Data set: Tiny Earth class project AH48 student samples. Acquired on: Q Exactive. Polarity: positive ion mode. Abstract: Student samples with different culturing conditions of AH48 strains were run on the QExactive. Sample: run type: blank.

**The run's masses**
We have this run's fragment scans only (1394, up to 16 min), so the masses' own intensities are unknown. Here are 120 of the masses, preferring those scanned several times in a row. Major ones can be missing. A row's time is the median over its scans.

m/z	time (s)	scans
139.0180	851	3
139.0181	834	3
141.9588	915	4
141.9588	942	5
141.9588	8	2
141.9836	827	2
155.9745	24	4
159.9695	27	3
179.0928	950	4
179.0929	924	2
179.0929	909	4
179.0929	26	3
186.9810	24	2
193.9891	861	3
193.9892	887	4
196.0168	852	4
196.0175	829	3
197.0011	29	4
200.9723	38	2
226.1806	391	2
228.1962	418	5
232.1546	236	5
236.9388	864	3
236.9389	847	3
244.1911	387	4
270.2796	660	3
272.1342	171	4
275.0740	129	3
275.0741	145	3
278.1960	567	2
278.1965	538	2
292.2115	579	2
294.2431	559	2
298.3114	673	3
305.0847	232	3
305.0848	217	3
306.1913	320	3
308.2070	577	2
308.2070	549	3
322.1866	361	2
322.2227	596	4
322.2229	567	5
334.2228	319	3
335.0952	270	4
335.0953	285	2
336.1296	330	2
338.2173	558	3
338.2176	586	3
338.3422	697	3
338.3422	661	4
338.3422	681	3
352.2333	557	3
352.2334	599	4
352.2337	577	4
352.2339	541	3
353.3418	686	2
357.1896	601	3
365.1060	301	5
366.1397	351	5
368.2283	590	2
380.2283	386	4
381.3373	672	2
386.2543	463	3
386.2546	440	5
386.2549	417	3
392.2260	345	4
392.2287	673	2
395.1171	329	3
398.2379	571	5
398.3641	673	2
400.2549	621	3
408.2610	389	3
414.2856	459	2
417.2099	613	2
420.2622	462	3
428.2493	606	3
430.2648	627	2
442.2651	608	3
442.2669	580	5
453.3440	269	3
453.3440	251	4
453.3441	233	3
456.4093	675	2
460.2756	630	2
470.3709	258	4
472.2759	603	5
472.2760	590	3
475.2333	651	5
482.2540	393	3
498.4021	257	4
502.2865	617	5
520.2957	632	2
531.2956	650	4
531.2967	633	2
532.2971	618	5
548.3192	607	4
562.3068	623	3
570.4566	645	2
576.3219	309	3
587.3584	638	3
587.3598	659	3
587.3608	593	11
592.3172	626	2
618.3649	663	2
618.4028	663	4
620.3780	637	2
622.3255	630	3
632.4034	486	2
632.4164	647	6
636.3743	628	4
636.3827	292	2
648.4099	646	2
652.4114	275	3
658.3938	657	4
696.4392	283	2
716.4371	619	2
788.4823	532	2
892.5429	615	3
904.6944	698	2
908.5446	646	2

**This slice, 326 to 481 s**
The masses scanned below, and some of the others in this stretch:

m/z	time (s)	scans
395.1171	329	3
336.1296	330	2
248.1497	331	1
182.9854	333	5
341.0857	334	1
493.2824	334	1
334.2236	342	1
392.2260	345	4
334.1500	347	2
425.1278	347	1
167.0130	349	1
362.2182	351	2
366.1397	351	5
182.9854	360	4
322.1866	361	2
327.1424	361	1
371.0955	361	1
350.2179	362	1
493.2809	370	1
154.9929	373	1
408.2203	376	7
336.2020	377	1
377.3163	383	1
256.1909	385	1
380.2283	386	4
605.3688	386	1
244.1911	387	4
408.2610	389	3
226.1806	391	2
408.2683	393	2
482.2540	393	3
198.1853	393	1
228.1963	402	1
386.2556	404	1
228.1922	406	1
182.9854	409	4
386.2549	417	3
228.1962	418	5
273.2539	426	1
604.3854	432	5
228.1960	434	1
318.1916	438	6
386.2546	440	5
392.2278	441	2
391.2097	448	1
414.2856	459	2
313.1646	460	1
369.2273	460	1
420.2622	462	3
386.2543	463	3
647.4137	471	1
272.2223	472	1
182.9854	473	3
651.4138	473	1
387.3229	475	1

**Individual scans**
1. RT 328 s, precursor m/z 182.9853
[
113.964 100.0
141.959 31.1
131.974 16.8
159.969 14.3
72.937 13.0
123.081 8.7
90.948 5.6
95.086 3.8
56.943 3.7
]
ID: Likely inorganic or metal-containing ion.

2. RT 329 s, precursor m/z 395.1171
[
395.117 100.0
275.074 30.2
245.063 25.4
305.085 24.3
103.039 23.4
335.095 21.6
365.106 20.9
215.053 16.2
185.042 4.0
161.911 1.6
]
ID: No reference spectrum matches. Formula candidates: C13H24NaO12+, score 0.40; C19H23O7S+, score 0.39. Neutral losses: CH2O to 365.106, C2H4O2 to 335.095, C6H12O6 to 215.053. By mass alone: 103.039 C4H7O3+.

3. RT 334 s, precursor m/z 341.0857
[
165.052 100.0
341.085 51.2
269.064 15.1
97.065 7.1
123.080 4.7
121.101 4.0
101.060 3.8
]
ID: Ion C13H18NaO9+, likely [M+Na]+ of C13H18O9; structure open. Another ion of the same compound would help confirm this.
Peak assignments:
- m/z 97.065 C6H9O+
- m/z 121.101 C9H13+
- m/z 123.080 C8H11O+
- m/z 165.052 C7H10NaO3+
- m/z 341.085 precursor

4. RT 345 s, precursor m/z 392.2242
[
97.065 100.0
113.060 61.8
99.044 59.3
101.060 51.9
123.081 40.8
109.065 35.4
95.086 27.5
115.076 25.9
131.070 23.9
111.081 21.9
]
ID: Ion C18H34NO8+, likely [M+NH4]+ of C18H30O8; structure open.
Peak assignments:
- m/z 95.086 C7H11+
- m/z 97.065 C6H9O+
- m/z 99.044 C5H7O2+
- m/z 101.060 C5H9O2+
- m/z 109.065 C7H9O+
- m/z 111.081 C7H11O+
- m/z 113.060 C6H9O2+
- m/z 115.076 C6H11O2+
- m/z 123.081 C8H11O+
- m/z 131.070 C6H11O3+
Possible structures for C18H30O8 [M+NH4]+ (probability):
- CC(OCC1CO1)C(OCC1CO1)C(OCC1CO1)C(C)OCC1CO1 7%
- C(OCC(COCC1CO1)C(COCC1CO1)COCC1CO1)C1CO1 4%
- something else 89%

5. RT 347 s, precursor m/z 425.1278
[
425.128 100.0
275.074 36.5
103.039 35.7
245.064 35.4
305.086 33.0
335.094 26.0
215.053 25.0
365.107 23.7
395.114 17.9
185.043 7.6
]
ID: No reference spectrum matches. Formula candidates: C20H25O8S+, score 0.34. Neutral losses: C2H4O2 to 365.107, C6H12O6 to 245.064. By mass alone: 103.039 C4H7O3+.

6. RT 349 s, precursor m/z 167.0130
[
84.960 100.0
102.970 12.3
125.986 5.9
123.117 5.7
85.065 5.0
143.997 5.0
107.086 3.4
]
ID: Likely inorganic or metal-containing ion.

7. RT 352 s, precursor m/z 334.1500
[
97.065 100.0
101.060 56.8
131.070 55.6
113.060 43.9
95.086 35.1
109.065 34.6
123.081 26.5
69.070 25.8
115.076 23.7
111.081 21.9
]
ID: Ion C14H24NO8+, likely [M+NH4]+ of C14H20O8; structure open.
Peak assignments:
- m/z 69.070 C5H9+
- m/z 95.086 C7H11+
- m/z 97.065 C6H9O+
- m/z 101.060 C5H9O2+
- m/z 109.065 C7H9O+
- m/z 111.081 C7H11O+
- m/z 113.060 C6H9O2+
- m/z 115.076 C6H11O2+
- m/z 123.081 C8H11O+
- m/z 131.070 C6H11O3+

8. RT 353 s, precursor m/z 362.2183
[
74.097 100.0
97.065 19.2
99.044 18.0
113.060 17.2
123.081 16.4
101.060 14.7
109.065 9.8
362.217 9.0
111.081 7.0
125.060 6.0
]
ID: Composition C17H32NO7+; not identified further.
Peak assignments:
- m/z 97.065 C6H9O+
- m/z 99.044 C5H7O2+
- m/z 101.060 C5H9O2+
- m/z 109.065 C7H9O+
- m/z 111.081 C7H11O+
- m/z 113.060 C6H9O2+
- m/z 123.081 C8H11O+
- m/z 125.060 C7H9O2+
- m/z 362.217 precursor

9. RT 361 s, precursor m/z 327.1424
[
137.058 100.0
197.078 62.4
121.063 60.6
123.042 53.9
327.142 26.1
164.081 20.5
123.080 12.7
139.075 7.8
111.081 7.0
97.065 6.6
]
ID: Ion C14H24NaO7+, likely [M+Na]+ of C14H24O7; structure open.
Peak assignments:
- m/z 97.065 C6H9O+
- m/z 111.081 C7H11O+
- m/z 121.063 C6H10NaO+
- m/z 123.042 C5H8NaO2+
- m/z 123.080 C8H11O+
- m/z 137.058 C6H10NaO2+
- m/z 139.075 C8H11O2+
- m/z 197.078 C8H14NaO4+
- m/z 327.142 precursor

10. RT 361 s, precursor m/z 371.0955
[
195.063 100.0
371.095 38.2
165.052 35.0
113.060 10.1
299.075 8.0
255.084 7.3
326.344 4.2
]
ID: Ion C14H20NaO10+, likely [M+Na]+ of C14H20O10; structure open. Class: Carboxylic acids and derivatives.
Peak assignments:
- m/z 113.060 C6H9O2+
- m/z 165.052 C7H10NaO3+
- m/z 195.063 C8H12NaO4+
- m/z 255.084 C10H16NaO6+
- m/z 371.095 precursor

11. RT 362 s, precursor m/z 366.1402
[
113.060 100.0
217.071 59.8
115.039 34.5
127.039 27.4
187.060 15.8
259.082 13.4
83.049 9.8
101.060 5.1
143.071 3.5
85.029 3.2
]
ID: Ion C14H24NO10+, likely [M+NH4]+ of C14H20O10; structure open. Class: Carboxylic acids and derivatives.
Peak assignments:
- m/z 83.049 C5H7O+
- m/z 101.060 C5H9O2+
- m/z 113.060 C6H9O2+
- m/z 115.039 C5H7O3+
- m/z 127.039 C6H7O3+
- m/z 187.060 C8H11O5+
- m/z 217.071 C9H13O6+
- m/z 259.082 C11H15O7+

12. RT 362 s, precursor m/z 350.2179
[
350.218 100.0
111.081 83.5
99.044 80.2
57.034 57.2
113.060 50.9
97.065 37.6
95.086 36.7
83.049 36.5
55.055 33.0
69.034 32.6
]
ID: Ion C16H32NO7+, likely [M+NH4]+ of C16H28O7; structure open.
Peak assignments:
- m/z 55.055 C4H7+
- m/z 57.034 C3H5O+
- m/z 69.034 C4H5O+
- m/z 83.049 C5H7O+
- m/z 95.086 C7H11+
- m/z 97.065 C6H9O+
- m/z 99.044 C5H7O2+
- m/z 111.081 C7H11O+
- m/z 113.060 C6H9O2+
- m/z 350.218 precursor

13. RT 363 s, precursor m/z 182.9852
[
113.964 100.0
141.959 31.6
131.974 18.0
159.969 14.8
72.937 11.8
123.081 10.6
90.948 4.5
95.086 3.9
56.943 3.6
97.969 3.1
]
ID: Likely inorganic or metal-containing ion.

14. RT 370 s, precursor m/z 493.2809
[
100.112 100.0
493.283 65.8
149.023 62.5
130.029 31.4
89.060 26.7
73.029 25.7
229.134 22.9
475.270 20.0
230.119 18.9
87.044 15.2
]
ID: Ion C28H37N4O4+, likely [M+H]+ of C28H36N4O4; structure open. Class: Benzene and substituted derivatives.
Peak assignments:
- m/z 73.029 C3H5O2+
- m/z 87.044 C4H7O2+
- m/z 100.112 C6H14N+
- m/z 149.023 C8H5O3+
- m/z 229.134 C14H17N2O+
- m/z 230.119 C14H16NO2+
- m/z 475.270 C28H35N4O3+ (loss of H2O)
- m/z 493.283 precursor
Possible structures for C28H36N4O4 [M+H]+ (probability):
- O=C1NCCCCCCNC(=O)c2cccc(c2)C(=O)NCCCCCCNC(=O)c2cccc1c2 14%
- O=C1NCCCCCCNC(=O)c2ccc(cc2)C(=O)NCCCCCCNC(=O)c2ccc1cc2 6%
- something else 80%

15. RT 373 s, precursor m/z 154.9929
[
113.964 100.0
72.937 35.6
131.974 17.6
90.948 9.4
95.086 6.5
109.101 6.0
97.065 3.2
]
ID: Likely inorganic or metal-containing ion.

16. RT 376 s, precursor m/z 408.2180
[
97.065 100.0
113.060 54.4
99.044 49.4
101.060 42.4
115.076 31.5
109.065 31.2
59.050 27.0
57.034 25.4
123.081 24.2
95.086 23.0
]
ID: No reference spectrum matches. Formula candidates: C25H30NO4+, score 0.49. By mass alone: 95.086 C7H11+, 59.050 C3H7O+, 57.034 C3H5O+.

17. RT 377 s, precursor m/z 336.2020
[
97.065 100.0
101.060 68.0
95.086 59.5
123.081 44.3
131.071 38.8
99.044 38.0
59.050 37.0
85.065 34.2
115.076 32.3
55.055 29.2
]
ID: Ion C15H30NO7+, likely [M+NH4]+ of C15H26O7; structure open.
Peak assignments:
- m/z 55.055 C4H7+
- m/z 59.050 C3H7O+
- m/z 85.065 C5H9O+
- m/z 95.086 C7H11+
- m/z 97.065 C6H9O+
- m/z 99.044 C5H7O2+
- m/z 101.060 C5H9O2+
- m/z 115.076 C6H11O2+
- m/z 123.081 C8H11O+
- m/z 131.071 C6H11O3+

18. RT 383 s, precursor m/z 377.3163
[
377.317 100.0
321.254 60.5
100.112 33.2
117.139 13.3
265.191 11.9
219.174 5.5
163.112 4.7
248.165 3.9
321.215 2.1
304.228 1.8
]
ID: [M+H]+ of C23H40N2O2, probably CC(C)(C)c1cc(CCC(=O)NCCCCCCN)cc(C(C)(C)C)c1O. Class: Benzene and substituted derivatives.
Peak assignments:
- m/z 100.112 C6H14N+
- m/z 117.139 C6H17N2+
- m/z 163.112 C11H15O+
- m/z 219.174 C15H23O+
- m/z 248.165 C15H22NO2+
- m/z 265.191 C15H25N2O2+
- m/z 321.254 C19H33N2O2+ (loss of C4H8)
- m/z 377.317 precursor
Possible structures for C23H40N2O2 [M+H]+ (probability):
- CC(C)(C)c1cc(CCC(=O)NCCCCCCN)cc(C(C)(C)C)c1O 78%
- something else 22%

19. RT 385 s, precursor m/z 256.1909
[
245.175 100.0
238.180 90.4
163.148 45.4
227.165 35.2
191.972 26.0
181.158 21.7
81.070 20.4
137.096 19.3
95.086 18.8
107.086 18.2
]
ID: Composition C14H26NO3+; not identified further.
Peak assignments:
- m/z 81.070 C6H9+
- m/z 95.086 C7H11+
- m/z 107.086 C8H11+
- m/z 137.096 C9H13O+
- m/z 163.148 C12H19+ (loss of C2H7NO3)
- m/z 181.158 C12H21O+ (loss of C2H5NO2)
- m/z 227.165 C13H23O3+ (loss of CH3N)
- m/z 238.180 C14H24NO2+ (loss of H2O)

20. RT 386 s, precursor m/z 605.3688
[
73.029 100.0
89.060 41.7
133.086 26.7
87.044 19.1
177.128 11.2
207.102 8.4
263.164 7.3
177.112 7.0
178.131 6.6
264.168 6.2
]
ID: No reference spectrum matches. No formula scored well. By mass alone: 89.060 C4H9O2+, 87.044 C4H7O2+, 73.029 C3H5O2+. Possible markers: 89.060 (polyethylene glycol unit).

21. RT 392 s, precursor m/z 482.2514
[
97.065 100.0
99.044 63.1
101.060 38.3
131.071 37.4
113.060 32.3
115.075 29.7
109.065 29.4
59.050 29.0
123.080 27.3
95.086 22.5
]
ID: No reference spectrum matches. Formula candidates: C21H41NO9P+, score 0.19. By mass alone: 95.086 C7H11+, 59.050 C3H7O+.

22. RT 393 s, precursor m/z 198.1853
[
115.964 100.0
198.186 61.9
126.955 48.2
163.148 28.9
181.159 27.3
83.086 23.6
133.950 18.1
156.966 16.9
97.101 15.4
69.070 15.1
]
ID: Best ion formula, uncertain: C12H24NO+. Some main peaks are unassigned, so the spectrum may be mixed.

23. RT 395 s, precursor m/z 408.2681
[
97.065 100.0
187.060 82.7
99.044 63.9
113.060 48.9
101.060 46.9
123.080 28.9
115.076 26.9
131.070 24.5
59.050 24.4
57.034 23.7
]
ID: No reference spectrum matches. No formula scored well. By mass alone: 59.050 C3H7O+, 57.034 C3H5O+.

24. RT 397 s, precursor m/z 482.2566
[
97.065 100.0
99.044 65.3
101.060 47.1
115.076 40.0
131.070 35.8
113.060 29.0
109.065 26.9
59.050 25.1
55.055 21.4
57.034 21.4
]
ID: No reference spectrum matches. Formula candidates: C25H40NO6S+, score 0.25; C28H36NO6+, score 0.08. By mass alone: 59.050 C3H7O+, 57.034 C3H5O+, 55.055 C4H7+.

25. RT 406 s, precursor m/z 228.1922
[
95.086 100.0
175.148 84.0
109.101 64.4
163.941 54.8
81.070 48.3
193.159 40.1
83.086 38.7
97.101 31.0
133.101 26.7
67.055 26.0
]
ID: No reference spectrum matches. No formula scored well.

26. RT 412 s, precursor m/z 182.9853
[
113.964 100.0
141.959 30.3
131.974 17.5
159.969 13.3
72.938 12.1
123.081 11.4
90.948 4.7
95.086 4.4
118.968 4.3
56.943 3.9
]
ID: Likely inorganic or metal-containing ion.

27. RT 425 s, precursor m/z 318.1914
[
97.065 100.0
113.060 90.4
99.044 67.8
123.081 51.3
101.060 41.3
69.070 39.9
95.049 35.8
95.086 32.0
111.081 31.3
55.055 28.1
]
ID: Ion C15H28NO6+, likely [M+NH4]+ of C15H24O6; structure open.
Peak assignments:
- m/z 55.055 C4H7+
- m/z 69.070 C5H9+
- m/z 95.049 C6H7O+
- m/z 95.086 C7H11+
- m/z 97.065 C6H9O+
- m/z 99.044 C5H7O2+
- m/z 101.060 C5H9O2+
- m/z 111.081 C7H11O+
- m/z 113.060 C6H9O2+
- m/z 123.081 C8H11O+

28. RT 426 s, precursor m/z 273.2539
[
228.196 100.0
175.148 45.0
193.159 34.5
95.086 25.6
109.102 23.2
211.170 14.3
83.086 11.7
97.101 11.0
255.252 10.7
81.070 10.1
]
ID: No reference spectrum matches. Formula candidates: C15H33N2O2+, score 0.09. Neutral losses: C2H7N to 228.196. By mass alone: 109.102 C8H13+, 97.101 C7H13+, 95.086 C7H11+, 83.086 C6H11+, 81.070 C6H9+.

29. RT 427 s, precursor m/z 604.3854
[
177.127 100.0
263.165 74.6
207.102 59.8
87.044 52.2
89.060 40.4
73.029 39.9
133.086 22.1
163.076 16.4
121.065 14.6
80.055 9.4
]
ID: [M+NH4]+ of C34H50O8; probably Cc1cc(CCC(=O)OCCOCCOCCOC(=O)CCc2cc(C)c(O)c(C(C)(C)C)c2)cc(C(C)(C)C)c1O or a near isomer.
Peak assignments:
- m/z 73.029 C3H5O2+
- m/z 87.044 C4H7O2+
- m/z 121.065 C8H9O+
- m/z 163.076 C10H11O2+
- m/z 177.127 C12H17O+
- m/z 207.102 C12H15O3+
- m/z 263.165 C16H23O3+
Possible structures for C34H50O8 [M+NH4]+ (probability):
- Cc1cc(CCC(=O)OCCOCCOCCOC(=O)CCc2cc(C)c(O)c(C(C)(C)C)c2)cc(C(C)(C)C)c1O 26%
- Cc1cc(O)c(C(C)(C)C)cc1CCC(=O)OCCOCCOCCOC(=O)CCc1cc(C(C)(C)C)c(O)cc1C 8%
- CCCCc1cc(CCC(=O)OCCOCCOCCOC(=O)CCc2cc(C)c(O)c(CCCC)c2)cc(C)c1O 4%
- Cc1cc(CCC(=O)OCCOCCOCCOC(=O)CCc2cc(C)c(O)c(CC(C)C)c2)cc(CC(C)C)c1O 4%
- Cc1c(CCC(=O)OCCOCCOCCOC(=O)CCc2ccc(O)c(C(C)(C)C)c2C)ccc(O)c1C(C)(C)C 3%
- something else 55%

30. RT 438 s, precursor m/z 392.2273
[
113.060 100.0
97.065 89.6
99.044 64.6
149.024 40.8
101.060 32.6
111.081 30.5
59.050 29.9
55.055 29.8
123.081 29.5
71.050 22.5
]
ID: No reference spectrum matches. Formula candidates: C18H34NO8+, score 0.36; C22H34NO3S+, score 0.19. By mass alone: 59.050 C3H7O+, 55.055 C4H7+.

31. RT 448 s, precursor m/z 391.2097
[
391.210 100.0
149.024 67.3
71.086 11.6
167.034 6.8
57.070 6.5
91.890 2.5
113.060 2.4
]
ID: [M+Na]+ of C20H32O6, probably Cc1cc(CCC(=O)OCCOCCOCCO)cc(C(C)(C)C)c1O. Class: Benzene and substituted derivatives. Another ion of the same compound would help confirm this.
Peak assignments:
- m/z 57.070 C4H9+
- m/z 71.086 C5H11+
- m/z 149.024 C8H5O3+
- m/z 167.034 C8H7O4+
- m/z 391.210 precursor

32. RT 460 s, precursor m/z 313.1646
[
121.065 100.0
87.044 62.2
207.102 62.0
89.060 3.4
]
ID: Ion C16H25O6+, likely [M+H]+ of C16H24O6; structure open.
Peak assignments:
- m/z 87.044 C4H7O2+
- m/z 121.065 C8H9O+
- m/z 207.102 C12H15O3+
Possible structures for C16H24O6 [M+H]+ (probability):
- COc1ccc(CCC(=O)OCCOCCOCCO)cc1 (in silico) 16%
- something else 84%

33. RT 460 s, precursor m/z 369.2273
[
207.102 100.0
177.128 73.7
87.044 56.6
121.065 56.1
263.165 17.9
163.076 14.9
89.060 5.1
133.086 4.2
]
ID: [M+H]+ of C20H32O6, probably Cc1cc(CCC(=O)OCCOCCOCCO)cc(C(C)(C)C)c1O. Class: Benzene and substituted derivatives.
Peak assignments:
- m/z 87.044 C4H7O2+
- m/z 89.060 C4H9O2+
- m/z 121.065 C8H9O+
- m/z 133.086 C6H13O3+
- m/z 163.076 C10H11O2+
- m/z 177.128 C12H17O+
- m/z 207.102 C12H15O3+
- m/z 263.165 C16H23O3+
Possible structures for C20H32O6 [M+H]+ (probability):
- Cc1cc(CCC(=O)OCCOCCOCCO)cc(C(C)(C)C)c1O 72%
- something else 28%

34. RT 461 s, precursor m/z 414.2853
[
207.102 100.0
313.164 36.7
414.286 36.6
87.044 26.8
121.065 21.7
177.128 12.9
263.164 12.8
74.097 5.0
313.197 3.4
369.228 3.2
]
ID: Ion C22H40NO6+, likely [M+NH4]+ of C22H36O6; structure open.
Peak assignments:
- m/z 87.044 C4H7O2+
- m/z 121.065 C8H9O+
- m/z 177.128 C12H17O+
- m/z 207.102 C12H15O3+
- m/z 313.164 C16H25O6+
- m/z 414.286 precursor
Possible structures for C22H36O6 [M+NH4]+ (probability):
- CCOCCOCCOCCOC(=O)CCc1cc(C)c(O)c(C(C)(C)C)c1 (in silico) 19%
- something else 81%

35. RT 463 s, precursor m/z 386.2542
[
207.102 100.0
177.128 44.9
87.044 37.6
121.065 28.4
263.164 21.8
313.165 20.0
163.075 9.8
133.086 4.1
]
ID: Comes out with scan 33, and the two masses fit one molecule, C20H32O6, as [M+H]+ there and [M+NH4]+ here. [M+NH4]+ of C20H32O6, probably Cc1cc(CCC(=O)OCCOCCOCCO)cc(C(C)(C)C)c1O.
Peak assignments:
- m/z 87.044 C4H7O2+
- m/z 121.065 C8H9O+
- m/z 133.086 C6H13O3+
- m/z 163.075 C10H11O2+
- m/z 177.128 C12H17O+
- m/z 207.102 C12H15O3+
- m/z 313.165 C16H25O6+ (loss of C4H11N)
Possible structures for C20H32O6 [M+NH4]+ (probability):
- Cc1cc(CCC(=O)OCCOCCOCCO)cc(C(C)(C)C)c1O 80%
- something else 20%

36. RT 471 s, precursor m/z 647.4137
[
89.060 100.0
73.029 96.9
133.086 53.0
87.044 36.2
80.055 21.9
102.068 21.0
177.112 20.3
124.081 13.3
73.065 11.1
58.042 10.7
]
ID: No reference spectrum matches. No formula scored well. By mass alone: 89.060 C4H9O2+, 87.044 C4H7O2+, 73.029 C3H5O2+. Possible markers: 89.060 (polyethylene glycol unit).

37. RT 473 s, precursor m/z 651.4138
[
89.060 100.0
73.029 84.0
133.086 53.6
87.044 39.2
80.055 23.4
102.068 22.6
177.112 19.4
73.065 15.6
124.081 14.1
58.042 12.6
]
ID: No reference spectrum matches. No formula scored well. By mass alone: 89.060 C4H9O2+, 87.044 C4H7O2+, 73.029 C3H5O2+. Possible markers: 89.060 (polyethylene glycol unit).

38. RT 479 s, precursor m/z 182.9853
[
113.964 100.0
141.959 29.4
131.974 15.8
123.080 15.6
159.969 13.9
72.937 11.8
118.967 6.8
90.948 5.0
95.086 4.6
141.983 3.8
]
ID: Likely inorganic or metal-containing ion.

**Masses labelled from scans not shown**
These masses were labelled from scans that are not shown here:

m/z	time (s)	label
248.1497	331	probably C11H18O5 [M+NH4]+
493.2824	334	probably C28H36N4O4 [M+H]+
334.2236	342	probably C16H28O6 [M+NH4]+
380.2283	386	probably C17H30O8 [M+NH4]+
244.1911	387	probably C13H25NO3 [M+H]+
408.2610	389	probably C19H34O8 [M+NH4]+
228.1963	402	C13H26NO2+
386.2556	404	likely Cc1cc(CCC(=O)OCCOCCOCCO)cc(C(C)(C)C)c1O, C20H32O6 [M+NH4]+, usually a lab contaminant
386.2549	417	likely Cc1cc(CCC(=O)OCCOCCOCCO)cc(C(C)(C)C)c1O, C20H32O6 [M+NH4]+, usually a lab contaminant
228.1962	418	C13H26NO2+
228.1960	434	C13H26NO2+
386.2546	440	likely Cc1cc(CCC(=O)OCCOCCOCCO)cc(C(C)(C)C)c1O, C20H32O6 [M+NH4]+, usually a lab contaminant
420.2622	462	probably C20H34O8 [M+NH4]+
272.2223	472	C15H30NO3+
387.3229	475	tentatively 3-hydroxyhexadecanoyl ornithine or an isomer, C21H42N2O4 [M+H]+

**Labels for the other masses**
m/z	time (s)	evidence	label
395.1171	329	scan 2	unassigned
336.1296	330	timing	probably [M+NH4]+ of the molecule that gives 341.0857 (C13H18O9)
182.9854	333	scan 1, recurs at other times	probably an inorganic or metal-containing ion (perhaps background, or a peak's tail)
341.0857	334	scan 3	probably C13H18O9 [M+Na]+
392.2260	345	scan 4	probably C18H30O8 [M+NH4]+
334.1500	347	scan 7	probably C14H20O8 [M+NH4]+
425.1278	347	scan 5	unassigned
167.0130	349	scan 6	probably an inorganic or metal-containing ion
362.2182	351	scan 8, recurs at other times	C17H32NO7+ (perhaps background, or a peak's tail)
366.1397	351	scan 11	probably C14H20O10 [M+NH4]+
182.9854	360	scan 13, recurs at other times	probably an inorganic or metal-containing ion (perhaps background, or a peak's tail)
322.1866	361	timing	probably [M+NH4]+ of the molecule that gives 327.1424 (C14H24O7)
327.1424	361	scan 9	probably C14H24O7 [M+Na]+
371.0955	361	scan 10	probably C14H20O10 [M+Na]+
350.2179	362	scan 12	probably C16H28O7 [M+NH4]+
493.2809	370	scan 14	probably C28H36N4O4 [M+H]+
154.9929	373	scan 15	probably an inorganic or metal-containing ion
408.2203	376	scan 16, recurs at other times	unassigned (perhaps background, or a peak's tail)
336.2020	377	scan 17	probably C15H26O7 [M+NH4]+
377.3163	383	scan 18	likely CC(C)(C)c1cc(CCC(=O)NCCCCCCN)cc(C(C)(C)C)c1O, C23H40N2O2 [M+H]+, usually a lab contaminant
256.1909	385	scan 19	C14H26NO3+
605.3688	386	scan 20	unassigned
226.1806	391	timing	probably [M+H-H2O]+ of the molecule that gives 244.1911 (C13H25NO3)
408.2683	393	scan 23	unassigned
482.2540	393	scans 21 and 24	unassigned
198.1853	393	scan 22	tentatively C12H24NO+ (the spectrum may be mixed)
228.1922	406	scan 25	unassigned
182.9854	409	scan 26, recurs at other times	probably an inorganic or metal-containing ion (perhaps background, or a peak's tail)
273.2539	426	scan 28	unassigned
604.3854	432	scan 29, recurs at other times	likely Cc1cc(CCC(=O)OCCOCCOCCOC(=O)CCc2cc(C)c(O)c(C(C)(C)C)c2)cc(C(C)(C)C)c1O or an isomer, C34H50O8 [M+NH4]+, usually a lab contaminant (perhaps background, or a peak's tail)
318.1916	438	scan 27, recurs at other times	probably C15H24O6 [M+NH4]+ (perhaps background, or a peak's tail)
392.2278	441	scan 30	unassigned
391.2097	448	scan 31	likely Cc1cc(CCC(=O)OCCOCCOCCO)cc(C(C)(C)C)c1O, C20H32O6 [M+Na]+, usually a lab contaminant
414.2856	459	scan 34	probably C22H36O6 [M+NH4]+
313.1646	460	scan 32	probably C16H24O6 [M+H]+
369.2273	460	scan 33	likely Cc1cc(CCC(=O)OCCOCCOCCO)cc(C(C)(C)C)c1O, C20H32O6 [M+H]+, usually a lab contaminant
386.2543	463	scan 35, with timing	probably [M+NH4]+ of the molecule that gives 369.2273 (likely Cc1cc(CCC(=O)OCCOCCOCCO)cc(C(C)(C)C)c1O), usually a lab contaminant
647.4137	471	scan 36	unassigned
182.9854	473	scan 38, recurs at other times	probably an inorganic or metal-containing ion (perhaps background, or a peak's tail)
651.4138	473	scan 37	unassigned

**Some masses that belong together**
- At 334 s, 2 masses probably come from one molecule, C13H18O9: 341.0857 [M+Na]+ and 336.1296 [M+NH4]+.
- At 361 s, 2 masses probably come from one molecule, C14H24O7: 327.1424 [M+Na]+ and 322.1866 [M+NH4]+.
- At 387 s, 2 masses probably come from one molecule, C13H25NO3: 244.1911 [M+H]+ and 226.1806 [M+H-H2O]+.
- At 460 s, 2 masses probably come from one molecule, likely Cc1cc(CCC(=O)OCCOCCOCCO)cc(C(C)(C)C)c1O (C20H32O6), usually a lab contaminant: 369.2273 [M+H]+ and 386.2543 [M+NH4]+.